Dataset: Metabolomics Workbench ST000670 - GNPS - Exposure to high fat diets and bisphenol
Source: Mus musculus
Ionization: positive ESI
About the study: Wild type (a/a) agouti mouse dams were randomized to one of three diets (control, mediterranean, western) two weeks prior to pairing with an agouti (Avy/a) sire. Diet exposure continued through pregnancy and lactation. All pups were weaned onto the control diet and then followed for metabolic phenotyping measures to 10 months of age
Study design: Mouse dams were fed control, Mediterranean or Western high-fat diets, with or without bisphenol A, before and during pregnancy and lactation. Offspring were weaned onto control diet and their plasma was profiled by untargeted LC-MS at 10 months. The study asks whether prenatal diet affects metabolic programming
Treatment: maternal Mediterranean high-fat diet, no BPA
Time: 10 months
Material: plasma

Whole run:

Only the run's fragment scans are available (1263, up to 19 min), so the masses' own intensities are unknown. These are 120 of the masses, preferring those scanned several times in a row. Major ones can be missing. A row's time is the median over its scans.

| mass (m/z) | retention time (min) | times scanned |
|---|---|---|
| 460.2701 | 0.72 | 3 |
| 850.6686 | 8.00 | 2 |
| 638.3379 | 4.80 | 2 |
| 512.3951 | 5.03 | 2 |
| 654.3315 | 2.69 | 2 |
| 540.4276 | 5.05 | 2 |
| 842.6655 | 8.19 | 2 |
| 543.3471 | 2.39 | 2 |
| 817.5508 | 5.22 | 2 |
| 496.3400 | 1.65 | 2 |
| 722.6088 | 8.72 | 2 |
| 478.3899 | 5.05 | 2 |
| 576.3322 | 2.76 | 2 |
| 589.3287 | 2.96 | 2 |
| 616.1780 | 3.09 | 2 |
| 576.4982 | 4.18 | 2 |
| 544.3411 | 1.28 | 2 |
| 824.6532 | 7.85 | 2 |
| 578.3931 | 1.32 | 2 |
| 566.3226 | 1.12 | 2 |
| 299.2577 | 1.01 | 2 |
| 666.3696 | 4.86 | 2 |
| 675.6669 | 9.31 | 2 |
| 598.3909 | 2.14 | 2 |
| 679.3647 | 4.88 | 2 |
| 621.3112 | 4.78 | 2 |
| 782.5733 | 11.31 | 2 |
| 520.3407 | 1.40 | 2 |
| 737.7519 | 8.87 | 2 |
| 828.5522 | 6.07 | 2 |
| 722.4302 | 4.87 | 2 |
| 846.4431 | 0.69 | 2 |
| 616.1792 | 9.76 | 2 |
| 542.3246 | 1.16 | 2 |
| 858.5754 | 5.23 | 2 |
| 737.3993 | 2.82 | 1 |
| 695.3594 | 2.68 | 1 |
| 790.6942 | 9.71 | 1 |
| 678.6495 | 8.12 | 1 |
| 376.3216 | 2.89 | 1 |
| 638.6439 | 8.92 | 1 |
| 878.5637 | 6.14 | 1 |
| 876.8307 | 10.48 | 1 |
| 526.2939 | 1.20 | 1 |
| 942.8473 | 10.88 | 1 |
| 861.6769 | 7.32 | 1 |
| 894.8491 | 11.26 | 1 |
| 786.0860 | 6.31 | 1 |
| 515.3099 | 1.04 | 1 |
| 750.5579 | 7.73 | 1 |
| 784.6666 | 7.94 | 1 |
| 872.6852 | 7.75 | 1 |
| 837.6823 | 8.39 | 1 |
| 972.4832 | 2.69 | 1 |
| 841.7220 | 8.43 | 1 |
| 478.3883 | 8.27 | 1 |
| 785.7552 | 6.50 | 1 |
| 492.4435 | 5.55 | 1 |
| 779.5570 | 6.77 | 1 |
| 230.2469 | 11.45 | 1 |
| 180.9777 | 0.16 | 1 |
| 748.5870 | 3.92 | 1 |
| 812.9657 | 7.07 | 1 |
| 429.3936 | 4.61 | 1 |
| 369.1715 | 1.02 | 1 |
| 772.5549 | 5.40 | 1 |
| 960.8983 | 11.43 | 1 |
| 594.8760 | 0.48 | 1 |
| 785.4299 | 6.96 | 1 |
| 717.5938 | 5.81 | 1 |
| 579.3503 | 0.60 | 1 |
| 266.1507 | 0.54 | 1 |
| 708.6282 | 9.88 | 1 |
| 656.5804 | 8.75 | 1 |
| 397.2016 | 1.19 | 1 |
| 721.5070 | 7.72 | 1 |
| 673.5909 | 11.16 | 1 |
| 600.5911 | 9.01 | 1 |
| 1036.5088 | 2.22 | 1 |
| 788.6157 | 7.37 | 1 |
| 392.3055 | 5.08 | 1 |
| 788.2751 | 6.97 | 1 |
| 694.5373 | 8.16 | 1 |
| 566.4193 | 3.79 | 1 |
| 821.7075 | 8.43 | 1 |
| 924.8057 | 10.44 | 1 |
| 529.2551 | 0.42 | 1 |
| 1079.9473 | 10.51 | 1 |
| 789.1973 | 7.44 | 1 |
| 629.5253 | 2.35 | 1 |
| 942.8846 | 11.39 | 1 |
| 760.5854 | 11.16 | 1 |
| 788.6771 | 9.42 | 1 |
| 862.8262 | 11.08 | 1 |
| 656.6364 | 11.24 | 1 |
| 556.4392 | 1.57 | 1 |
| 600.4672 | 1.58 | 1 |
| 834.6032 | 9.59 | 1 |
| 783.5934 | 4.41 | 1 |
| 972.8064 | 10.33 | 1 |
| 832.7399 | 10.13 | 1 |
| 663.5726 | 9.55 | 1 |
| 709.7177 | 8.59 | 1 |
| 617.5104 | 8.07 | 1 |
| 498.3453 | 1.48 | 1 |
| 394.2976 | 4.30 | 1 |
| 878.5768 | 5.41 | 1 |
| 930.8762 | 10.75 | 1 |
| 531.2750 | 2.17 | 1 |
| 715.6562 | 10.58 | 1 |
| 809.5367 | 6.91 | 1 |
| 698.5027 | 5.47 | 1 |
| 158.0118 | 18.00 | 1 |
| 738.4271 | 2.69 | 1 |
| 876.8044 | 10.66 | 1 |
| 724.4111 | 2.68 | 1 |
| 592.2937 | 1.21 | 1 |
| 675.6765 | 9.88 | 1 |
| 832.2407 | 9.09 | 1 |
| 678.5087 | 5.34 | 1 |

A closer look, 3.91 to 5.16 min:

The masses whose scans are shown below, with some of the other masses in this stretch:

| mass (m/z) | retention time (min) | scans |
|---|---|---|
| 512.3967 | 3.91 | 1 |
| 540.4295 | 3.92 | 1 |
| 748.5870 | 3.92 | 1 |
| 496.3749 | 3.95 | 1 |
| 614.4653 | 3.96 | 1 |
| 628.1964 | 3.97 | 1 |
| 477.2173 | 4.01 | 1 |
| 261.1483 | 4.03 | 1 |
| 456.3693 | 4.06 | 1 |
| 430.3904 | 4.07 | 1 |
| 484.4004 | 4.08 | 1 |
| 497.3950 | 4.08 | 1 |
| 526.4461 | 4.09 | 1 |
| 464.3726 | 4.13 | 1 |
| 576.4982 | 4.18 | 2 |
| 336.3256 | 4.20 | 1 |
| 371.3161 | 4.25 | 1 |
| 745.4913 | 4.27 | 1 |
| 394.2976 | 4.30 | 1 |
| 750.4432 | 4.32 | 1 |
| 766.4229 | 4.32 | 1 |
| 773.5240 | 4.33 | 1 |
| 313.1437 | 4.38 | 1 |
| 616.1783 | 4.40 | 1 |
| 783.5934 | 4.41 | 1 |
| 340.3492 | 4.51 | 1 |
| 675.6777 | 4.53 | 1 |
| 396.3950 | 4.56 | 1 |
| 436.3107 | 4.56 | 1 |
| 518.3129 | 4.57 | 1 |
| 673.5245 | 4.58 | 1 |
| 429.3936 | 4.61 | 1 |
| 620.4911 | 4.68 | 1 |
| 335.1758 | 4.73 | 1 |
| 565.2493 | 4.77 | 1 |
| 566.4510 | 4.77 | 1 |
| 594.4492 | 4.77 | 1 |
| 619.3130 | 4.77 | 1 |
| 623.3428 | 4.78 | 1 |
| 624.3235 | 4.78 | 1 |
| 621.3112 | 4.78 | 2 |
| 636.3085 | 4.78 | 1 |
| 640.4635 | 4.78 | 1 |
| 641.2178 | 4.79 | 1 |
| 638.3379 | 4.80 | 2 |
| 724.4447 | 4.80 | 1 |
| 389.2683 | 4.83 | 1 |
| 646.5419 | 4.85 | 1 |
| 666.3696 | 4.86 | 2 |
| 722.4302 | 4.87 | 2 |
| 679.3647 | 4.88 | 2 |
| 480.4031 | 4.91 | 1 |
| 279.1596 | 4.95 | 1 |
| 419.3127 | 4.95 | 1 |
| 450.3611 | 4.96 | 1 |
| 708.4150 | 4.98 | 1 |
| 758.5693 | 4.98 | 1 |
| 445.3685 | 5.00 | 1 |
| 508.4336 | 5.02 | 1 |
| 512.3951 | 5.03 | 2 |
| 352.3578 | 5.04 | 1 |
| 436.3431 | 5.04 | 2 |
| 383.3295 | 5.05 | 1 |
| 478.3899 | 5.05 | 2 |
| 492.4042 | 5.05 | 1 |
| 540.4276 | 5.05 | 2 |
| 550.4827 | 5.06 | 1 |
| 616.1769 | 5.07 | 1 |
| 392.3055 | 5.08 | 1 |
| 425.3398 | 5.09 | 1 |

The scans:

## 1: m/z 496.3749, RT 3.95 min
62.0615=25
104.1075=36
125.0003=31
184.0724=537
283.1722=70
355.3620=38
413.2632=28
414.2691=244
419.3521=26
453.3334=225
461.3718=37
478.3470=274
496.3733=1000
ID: Tentative composition C25H55NO6P+. Confidence 0.59.
Assigned peaks: m/z 496.3733 C25H55NO6P+ (precursor); m/z 453.3334 C23H50O6P+ (loss of C2H5N); m/z 184.0724 C5H15NO4P+; m/z 125.0003 C2H6O4P+; m/z 104.1075 C5H14NO+

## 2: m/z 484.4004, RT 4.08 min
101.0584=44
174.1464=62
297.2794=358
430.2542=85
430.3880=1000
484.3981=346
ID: Tentative formulas, best first: C28H54NO5+ 0.65. Under C28H54NO5+: peaks explained: 430.3880 C25H52NO4+, 297.2794 C19H37O2+.

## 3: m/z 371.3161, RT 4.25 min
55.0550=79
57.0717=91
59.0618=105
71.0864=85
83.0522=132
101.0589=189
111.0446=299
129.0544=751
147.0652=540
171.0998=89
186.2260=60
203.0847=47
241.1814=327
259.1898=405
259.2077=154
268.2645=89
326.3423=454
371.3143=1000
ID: C22H43O4+; most likely C22H42O4 as [M+H]+. No structure assigned. Confidence 0.98.
Assigned peaks: m/z 371.3143 C22H43O4+ (precursor); m/z 259.1898 C14H27O4+; m/z 241.1814 C14H25O3+; m/z 147.0652 C6H11O4+; m/z 129.0544 C6H9O3+; m/z 111.0446 C6H7O2+; m/z 101.0589 C5H9O2+; m/z 71.0864 C5H11+; m/z 55.0550 C4H7+

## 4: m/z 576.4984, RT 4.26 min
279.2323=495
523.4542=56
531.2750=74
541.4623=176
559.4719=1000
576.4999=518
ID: C36H66NO4+; most likely C36H62O4 as [M+NH4]+. No structure assigned. Confidence 0.96.
Assigned peaks: m/z 576.4999 C36H66NO4+ (precursor); m/z 559.4719 C36H63O4+ (loss of NH3); m/z 541.4623 C36H61O3+ (loss of H2O + NH3); m/z 523.4542 C36H59O2+ (loss of 2 H2O + NH3); m/z 279.2323 C18H31O2+

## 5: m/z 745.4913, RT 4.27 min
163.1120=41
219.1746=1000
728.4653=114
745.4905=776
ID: [M+NH4]+ of C44H61N3O6; best candidate, uncertain: CC(C)(C)c1cc(Cn2c(=O)n(Cc3cc(C(C)(C)C)c(O)c(C(C)(C)C)c3)c(=O)n(Cc3cc(C(C)(C)C)c(O)c(C(C)(C)C)c3)c2=O)ccc1O. Confidence 0.67.
Assigned peaks: m/z 745.4905 C44H65N4O6+ (precursor); m/z 728.4653 C44H62N3O6+ (loss of NH3); m/z 219.1746 C15H23O+; m/z 163.1120 C11H15O+
Structure candidates for C44H61N3O6 [M+NH4]+, most likely first: CC(C)(C)c1cc(Cn2c(=O)n(Cc3cc(C(C)(C)C)c(O)c(C(C)(C)C)c3)c(=O)n(Cc3cc(C(C)(C)C)c(O)c(C(C)(C)C)c3)c2=O)ccc1O (67%); not listed (33%)

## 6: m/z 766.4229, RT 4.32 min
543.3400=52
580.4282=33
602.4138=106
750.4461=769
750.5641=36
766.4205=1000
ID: Elutes with scan 5, and together they fit one molecule, C44H61N3O6, as [M+NH4]+ there and [M+K]+ here. So this ion is probably C44H61KN3O6+.

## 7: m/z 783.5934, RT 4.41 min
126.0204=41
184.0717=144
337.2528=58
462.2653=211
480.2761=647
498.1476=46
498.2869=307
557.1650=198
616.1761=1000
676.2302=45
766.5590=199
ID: Tentative composition C44H83N2O7S+. A better scan would help confirm this. Much of the strong signal is not assigned to this ion.

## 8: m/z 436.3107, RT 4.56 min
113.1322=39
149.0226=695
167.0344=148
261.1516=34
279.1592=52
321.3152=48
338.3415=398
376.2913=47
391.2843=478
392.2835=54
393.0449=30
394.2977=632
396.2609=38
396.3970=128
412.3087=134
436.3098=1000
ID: Losses from the precursor: C2H2O to 394.2977. By mass alone: 113.1322 C8H17+.

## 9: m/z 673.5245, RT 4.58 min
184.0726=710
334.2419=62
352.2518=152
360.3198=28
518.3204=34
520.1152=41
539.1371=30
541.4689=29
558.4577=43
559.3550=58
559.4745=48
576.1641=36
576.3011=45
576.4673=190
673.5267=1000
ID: C37H74N2O6P+; most likely C37H73N2O6P as [M+H]+. No structure assigned. Confidence 0.88. Class: Sphingolipids.
Assigned peaks: m/z 673.5267 C37H74N2O6P+ (precursor); m/z 184.0726 C5H15NO4P+

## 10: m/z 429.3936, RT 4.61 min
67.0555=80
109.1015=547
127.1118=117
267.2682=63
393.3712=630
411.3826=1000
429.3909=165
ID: C26H53O4+; most likely C26H52O4 as [M+H]+. No structure assigned. Confidence 1.00.
Assigned peaks: m/z 429.3909 C26H53O4+ (precursor); m/z 411.3826 C26H51O3+ (loss of H2O); m/z 393.3712 C26H49O2+ (loss of 2 H2O); m/z 267.2682 C18H35O+; m/z 127.1118 C8H15O+; m/z 109.1015 C8H13+; m/z 67.0555 C5H7+

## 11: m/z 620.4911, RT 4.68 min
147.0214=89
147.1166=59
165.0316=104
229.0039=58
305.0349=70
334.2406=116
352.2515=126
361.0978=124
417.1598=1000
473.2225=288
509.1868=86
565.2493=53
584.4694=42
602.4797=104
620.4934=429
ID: C34H70NO6S+; most likely C34H69NO6S as [M+H]+. No structure assigned. Much of the strong signal is not assigned to this ion.

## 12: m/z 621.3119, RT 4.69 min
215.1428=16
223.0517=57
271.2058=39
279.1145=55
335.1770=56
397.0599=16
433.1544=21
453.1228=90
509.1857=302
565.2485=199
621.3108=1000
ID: C33H51O7P2+; most likely C33H50O7P2 as [M+H]+. No structure assigned. Confidence 0.94.
Assigned peaks: m/z 621.3108 C33H51O7P2+ (precursor); m/z 565.2485 C29H43O7P2+ (loss of C4H8); m/z 509.1857 C25H35O7P2+; m/z 453.1228 C21H27O7P2+; m/z 433.1544 C19H31O7P2+; m/z 397.0599 C17H19O7P2+; m/z 271.2058 C19H27O+; m/z 223.0517 C11H12O3P+; m/z 215.1428 C15H19O+

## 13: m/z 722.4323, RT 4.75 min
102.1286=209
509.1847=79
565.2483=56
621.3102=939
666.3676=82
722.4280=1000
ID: Tentative formulas, best first: C35H64NO14+ 0.21. By mass alone: 102.1286 C6H16N+.

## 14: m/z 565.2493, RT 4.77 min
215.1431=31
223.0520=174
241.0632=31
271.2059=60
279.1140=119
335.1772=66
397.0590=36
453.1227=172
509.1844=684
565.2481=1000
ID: Tentative composition C29H43O7P2+. Confidence 0.58.
Assigned peaks: m/z 565.2481 C29H43O7P2+ (precursor); m/z 509.1844 C25H35O7P2+ (loss of C4H8); m/z 453.1227 C21H27O7P2+; m/z 397.0590 C17H19O7P2+; m/z 271.2059 C19H27O+; m/z 223.0520 C11H12O3P+; m/z 215.1431 C15H19O+

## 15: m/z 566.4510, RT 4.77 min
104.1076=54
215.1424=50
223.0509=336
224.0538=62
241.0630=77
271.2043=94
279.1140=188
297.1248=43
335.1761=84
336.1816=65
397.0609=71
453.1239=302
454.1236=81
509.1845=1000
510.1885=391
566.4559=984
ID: Tentative composition C30H65NO6P+.

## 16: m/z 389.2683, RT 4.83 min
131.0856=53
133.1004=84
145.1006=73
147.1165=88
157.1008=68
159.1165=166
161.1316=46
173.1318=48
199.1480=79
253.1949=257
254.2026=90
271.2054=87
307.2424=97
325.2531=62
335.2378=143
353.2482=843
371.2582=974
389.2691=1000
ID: Composition C24H37O4+; not identified further. Confidence 1.00. Class: Steroids and steroid derivatives.
Assigned peaks: m/z 389.2691 C24H37O4+ (precursor); m/z 371.2582 C24H35O3+ (loss of H2O); m/z 353.2482 C24H33O2+ (loss of 2 H2O); m/z 335.2378 C24H31O+ (loss of 3 H2O); m/z 325.2531 C23H33O+ (loss of CH2O2 + H2O); m/z 307.2424 C23H31+; m/z 271.2054 C19H27O+; m/z 253.1949 C19H25+; m/z 199.1480 C15H19+; m/z 173.1318 C13H17+; m/z 161.1316 C12H17+; m/z 159.1165 C12H15+; m/z 157.1008 C12H13+; m/z 147.1165 C11H15+; m/z 145.1006 C11H13+; m/z 133.1004 C10H13+; m/z 131.0856 C10H11+

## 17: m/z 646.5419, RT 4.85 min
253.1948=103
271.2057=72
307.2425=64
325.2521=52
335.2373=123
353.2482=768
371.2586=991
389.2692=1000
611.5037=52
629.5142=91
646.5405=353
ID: Tentative composition C40H72NO5+. Confidence 0.65.
Assigned peaks: m/z 646.5405 C40H72NO5+ (precursor); m/z 629.5142 C40H69O5+ (loss of NH3); m/z 611.5037 C40H67O4+ (loss of H2O + NH3); m/z 389.2692 C24H37O4+; m/z 353.2482 C24H33O2+; m/z 335.2373 C24H31O+; m/z 325.2521 C23H33O+; m/z 307.2425 C23H31+; m/z 271.2057 C19H27O+; m/z 253.1948 C19H25+

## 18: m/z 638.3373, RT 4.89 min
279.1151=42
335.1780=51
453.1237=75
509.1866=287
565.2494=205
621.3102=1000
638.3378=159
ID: Comes out with scan 12, and together they fit one molecule, C33H50O7P2, as [M+H]+ there and [M+NH4]+ here. So this ion is probably C33H54NO7P2+.
Assigned peaks: m/z 638.3378 C33H54NO7P2+ (precursor); m/z 621.3102 C33H51O7P2+ (loss of NH3); m/z 565.2494 C29H43O7P2+ (loss of C4H11N); m/z 509.1866 C25H35O7P2+; m/z 453.1237 C21H27O7P2+
Structure candidates for C33H50O7P2 [M+NH4]+, most likely first: CC(C)(C)c1ccc(OP2OCC3(CO2)COP(=O)(Oc2ccc(C(C)(C)C)cc2C(C)(C)C)OC3)c(C(C)(C)C)c1 (39%); not listed (61%)

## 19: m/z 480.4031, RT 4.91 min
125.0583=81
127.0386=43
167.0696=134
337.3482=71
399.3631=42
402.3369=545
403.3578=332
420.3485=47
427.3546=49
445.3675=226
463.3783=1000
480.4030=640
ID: Composition C29H54NO4+; not identified further. Confidence 0.99.
Assigned peaks: m/z 480.4030 C29H54NO4+ (precursor); m/z 463.3783 C29H51O4+ (loss of NH3); m/z 445.3675 C29H49O3+ (loss of H2O + NH3); m/z 427.3546 C29H47O2+ (loss of 2 H2O + NH3); m/z 420.3485 C26H46NO3+ (loss of C3H8O); m/z 403.3578 C27H47O2+ (loss of C2H7NO2); m/z 402.3369 C26H44NO2+; m/z 399.3631 C28H47O+; m/z 337.3482 C23H45O+; m/z 167.0696 C9H11O3+; m/z 127.0386 C6H7O3+

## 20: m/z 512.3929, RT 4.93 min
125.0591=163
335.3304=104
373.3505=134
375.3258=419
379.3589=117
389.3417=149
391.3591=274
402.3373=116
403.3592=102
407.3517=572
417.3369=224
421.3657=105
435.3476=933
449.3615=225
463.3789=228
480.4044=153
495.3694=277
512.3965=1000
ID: C29H54NO6+; most likely C29H50O6 as [M+NH4]+. No structure assigned. Confidence 0.93.
Assigned peaks: m/z 512.3965 C29H54NO6+ (precursor); m/z 495.3694 C29H51O6+ (loss of NH3); m/z 449.3615 C28H49O4+ (loss of CH5NO2); m/z 435.3476 C27H47O4+ (loss of C2H7NO2); m/z 421.3657 C27H49O3+ (loss of C2H5NO3); m/z 417.3369 C27H45O3+; m/z 407.3517 C26H47O3+; m/z 403.3592 C27H47O2+; m/z 402.3373 C26H44NO2+; m/z 391.3591 C26H47O2+; m/z 389.3417 C26H45O2+; m/z 379.3589 C25H47O2+; m/z 375.3258 C25H43O2+; m/z 335.3304 C23H43O+; m/z 125.0591 C7H9O2+

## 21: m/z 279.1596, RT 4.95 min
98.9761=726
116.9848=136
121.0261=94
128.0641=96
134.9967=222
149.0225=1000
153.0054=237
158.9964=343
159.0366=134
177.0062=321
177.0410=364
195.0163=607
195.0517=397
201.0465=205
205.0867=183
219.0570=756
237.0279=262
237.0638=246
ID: C16H23O4+; most likely C16H22O4 as [M+H]+. No structure assigned. Much of the strong signal is not assigned to this ion.

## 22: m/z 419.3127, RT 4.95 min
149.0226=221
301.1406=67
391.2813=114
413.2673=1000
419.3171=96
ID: Composition C26H43O4+; not identified further. A better scan would help confirm this. Much of the strong signal is not assigned to this ion.

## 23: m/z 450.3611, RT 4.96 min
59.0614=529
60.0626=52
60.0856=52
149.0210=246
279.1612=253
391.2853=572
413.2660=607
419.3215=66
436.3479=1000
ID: Losses from the precursor: C3H9N to 391.2853. By mass alone: 59.0614 C2H7N2+.

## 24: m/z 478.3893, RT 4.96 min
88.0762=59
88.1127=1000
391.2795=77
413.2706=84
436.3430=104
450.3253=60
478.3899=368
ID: Tentative composition C29H52NO4+. Confidence 0.55.
Assigned peaks: m/z 478.3899 C29H52NO4+ (precursor); m/z 436.3430 C26H46NO4+ (loss of C3H6); m/z 88.1127 C5H14N+; m/z 88.0762 C4H10NO+

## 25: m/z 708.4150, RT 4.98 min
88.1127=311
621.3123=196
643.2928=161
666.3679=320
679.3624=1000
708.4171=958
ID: Losses from the precursor: C3H6 to 666.3679. By mass alone: 88.1127 C5H14N+.

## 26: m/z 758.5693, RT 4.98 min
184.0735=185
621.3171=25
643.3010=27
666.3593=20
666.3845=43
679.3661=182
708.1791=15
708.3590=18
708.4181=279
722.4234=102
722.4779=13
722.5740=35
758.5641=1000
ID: PC 34:2, C42H80NO8P, [M+H]+; phosphatidylcholine by its class-specific fragments. Only the total of carbons and double bonds is known.
Assigned peaks: m/z 758.5641 C42H81NO8P+ (precursor); m/z 184.0735 C5H15NO4P+

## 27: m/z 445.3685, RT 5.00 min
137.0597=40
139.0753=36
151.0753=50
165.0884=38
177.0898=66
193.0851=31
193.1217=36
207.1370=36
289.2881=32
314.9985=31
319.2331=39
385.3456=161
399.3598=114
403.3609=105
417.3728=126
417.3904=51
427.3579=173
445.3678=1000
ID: Composition C29H49O3+; not identified further. Confidence 0.97.
Assigned peaks: m/z 445.3678 C29H49O3+ (precursor); m/z 427.3579 C29H47O2+ (loss of H2O); m/z 417.3728 C28H49O2+ (loss of CO); m/z 399.3598 C28H47O+ (loss of CH2O2); m/z 385.3456 C27H45O+ (loss of C2H4O2); m/z 289.2881 C21H37+; m/z 207.1370 C13H19O2+; m/z 193.1217 C12H17O2+; m/z 193.0851 C11H13O3+; m/z 177.0898 C11H13O2+; m/z 151.0753 C9H11O2+; m/z 139.0753 C8H11O2+; m/z 137.0597 C8H9O2+

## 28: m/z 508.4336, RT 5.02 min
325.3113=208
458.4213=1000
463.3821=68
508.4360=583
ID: Tentative formulas, best first: C31H58NO4+ 0.45.

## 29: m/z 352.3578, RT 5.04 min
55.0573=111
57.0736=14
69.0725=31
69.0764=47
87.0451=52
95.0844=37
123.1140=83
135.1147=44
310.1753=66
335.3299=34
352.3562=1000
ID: Losses from the precursor: NH3 to 335.3299. By mass alone: 87.0451 C4H7O2+.

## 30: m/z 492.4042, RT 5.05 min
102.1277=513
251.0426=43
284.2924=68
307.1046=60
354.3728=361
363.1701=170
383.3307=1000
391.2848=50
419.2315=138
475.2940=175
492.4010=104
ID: Composition C30H54NO4+; not identified further. Confidence 0.96.
Assigned peaks: m/z 492.4010 C30H54NO4+ (precursor); m/z 391.2848 C24H39O4+; m/z 383.3307 C27H43O+; m/z 354.3728 C23H48NO+

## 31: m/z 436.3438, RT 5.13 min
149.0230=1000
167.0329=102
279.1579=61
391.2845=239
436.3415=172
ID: C26H46NO4+; most likely C26H42O4 as [M+NH4]+. No structure assigned. A better scan would help confirm this. Confidence 0.88.
Assigned peaks: m/z 436.3415 C26H46NO4+ (precursor); m/z 391.2845 C24H39O4+ (loss of C2H7N); m/z 279.1579 C16H23O4+; m/z 167.0329 C8H7O4+; m/z 149.0230 C8H5O3+

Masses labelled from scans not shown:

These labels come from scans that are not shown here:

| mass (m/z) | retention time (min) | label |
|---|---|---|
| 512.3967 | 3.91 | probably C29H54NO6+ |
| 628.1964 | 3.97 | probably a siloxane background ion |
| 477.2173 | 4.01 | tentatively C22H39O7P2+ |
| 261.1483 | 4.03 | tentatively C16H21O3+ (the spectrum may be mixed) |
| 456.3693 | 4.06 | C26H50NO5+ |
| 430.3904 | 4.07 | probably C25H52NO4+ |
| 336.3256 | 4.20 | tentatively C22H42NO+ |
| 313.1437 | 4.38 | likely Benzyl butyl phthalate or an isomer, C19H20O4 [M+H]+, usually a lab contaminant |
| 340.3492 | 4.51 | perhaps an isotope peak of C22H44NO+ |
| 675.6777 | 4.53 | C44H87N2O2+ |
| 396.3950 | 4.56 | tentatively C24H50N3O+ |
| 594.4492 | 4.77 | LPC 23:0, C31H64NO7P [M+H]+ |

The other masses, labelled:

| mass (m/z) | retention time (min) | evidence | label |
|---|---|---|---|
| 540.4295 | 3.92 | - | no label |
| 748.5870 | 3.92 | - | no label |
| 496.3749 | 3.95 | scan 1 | tentatively C25H55NO6P+ |
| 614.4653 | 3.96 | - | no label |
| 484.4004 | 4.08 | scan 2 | no label |
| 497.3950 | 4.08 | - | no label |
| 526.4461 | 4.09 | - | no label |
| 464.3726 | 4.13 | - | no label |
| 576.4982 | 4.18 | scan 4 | probably C36H62O4 [M+NH4]+ |
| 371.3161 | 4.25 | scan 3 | probably C22H42O4 [M+H]+ |
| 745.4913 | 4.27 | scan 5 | tentatively CC(C)(C)c1cc(Cn2c(=O)n(Cc3cc(C(C)(C)C)c(O)c(C(C)(C)C)c3)c(=O)n(Cc3cc(C(C)(C)C)c(O)c(C(C)(C)C)c3)c2=O)ccc1O, C44H61N3O6 [M+NH4]+, usually a lab contaminant |
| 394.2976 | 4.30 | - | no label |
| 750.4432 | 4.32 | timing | probably [M+Na]+ of the molecule that gives 745.4913 (C44H61N3O6), usually a lab contaminant |
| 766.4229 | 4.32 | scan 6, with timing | probably [M+K]+ of the molecule that gives 745.4913 (C44H61N3O6), usually a lab contaminant |
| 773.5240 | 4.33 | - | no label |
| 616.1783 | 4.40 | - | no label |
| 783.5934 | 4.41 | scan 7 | tentatively C44H83N2O7S+ (the spectrum may be mixed) |
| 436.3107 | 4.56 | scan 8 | no label |
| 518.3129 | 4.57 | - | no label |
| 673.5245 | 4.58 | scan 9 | probably C37H73N2O6P [M+H]+ |
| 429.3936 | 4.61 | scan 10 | probably C26H52O4 [M+H]+ |
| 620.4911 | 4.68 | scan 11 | probably C34H69NO6S [M+H]+ (the spectrum may be mixed) |
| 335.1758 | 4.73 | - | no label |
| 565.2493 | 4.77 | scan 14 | tentatively C29H43O7P2+ |
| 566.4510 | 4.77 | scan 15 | tentatively C30H65NO6P+ |
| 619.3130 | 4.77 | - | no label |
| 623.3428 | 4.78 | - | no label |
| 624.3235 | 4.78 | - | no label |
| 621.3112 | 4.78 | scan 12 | probably C33H50O7P2 [M+H]+ |
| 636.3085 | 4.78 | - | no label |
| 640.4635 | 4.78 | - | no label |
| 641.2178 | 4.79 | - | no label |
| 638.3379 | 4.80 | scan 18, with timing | probably [M+NH4]+ of the molecule that gives 621.3112 (C33H50O7P2) |
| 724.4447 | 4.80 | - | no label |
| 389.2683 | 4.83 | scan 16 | C24H37O4+ |
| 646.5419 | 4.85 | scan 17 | tentatively C40H72NO5+ |
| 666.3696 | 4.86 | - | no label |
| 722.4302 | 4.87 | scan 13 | no label |
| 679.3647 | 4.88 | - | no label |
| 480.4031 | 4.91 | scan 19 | C29H54NO4+ |
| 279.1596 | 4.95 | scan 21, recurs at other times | probably C16H22O4 [M+H]+ (the spectrum may be mixed) (perhaps background, or a peak's tail) |
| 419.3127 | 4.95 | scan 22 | probably C26H43O4+ (the spectrum may be mixed) |
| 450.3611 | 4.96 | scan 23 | no label |
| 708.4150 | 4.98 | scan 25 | no label |
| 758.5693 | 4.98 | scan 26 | PC 34:2, C42H80NO8P [M+H]+ |
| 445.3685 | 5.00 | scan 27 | C29H49O3+ |
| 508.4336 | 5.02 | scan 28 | no label |
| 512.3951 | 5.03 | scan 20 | probably C29H50O6 [M+NH4]+ |
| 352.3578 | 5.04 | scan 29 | no label |
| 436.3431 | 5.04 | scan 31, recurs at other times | probably C26H42O4 [M+NH4]+ (perhaps background, or a peak's tail) |
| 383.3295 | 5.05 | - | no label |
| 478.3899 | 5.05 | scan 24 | tentatively C29H52NO4+ |
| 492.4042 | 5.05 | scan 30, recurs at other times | C30H54NO4+ (perhaps background, or a peak's tail) |
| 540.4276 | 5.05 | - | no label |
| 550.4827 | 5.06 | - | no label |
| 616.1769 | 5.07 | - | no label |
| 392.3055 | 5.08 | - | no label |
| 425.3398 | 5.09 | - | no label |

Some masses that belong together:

- At 4.27 min, 3 masses probably come from one molecule, tentatively CC(C)(C)c1cc(Cn2c(=O)n(Cc3cc(C(C)(C)C)c(O)c(C(C)(C)C)c3)c(=O)n(Cc3cc(C(C)(C)C)c(O)c(C(C)(C)C)c3)c2=O)ccc1O (C44H61N3O6), usually a lab contaminant: 745.4913 [M+NH4]+, 750.4432 [M+Na]+ and 766.4229 [M+K]+.
- At 4.78 min, 2 masses probably come from one molecule, C33H50O7P2: 621.3112 [M+H]+ and 638.3379 [M+NH4]+.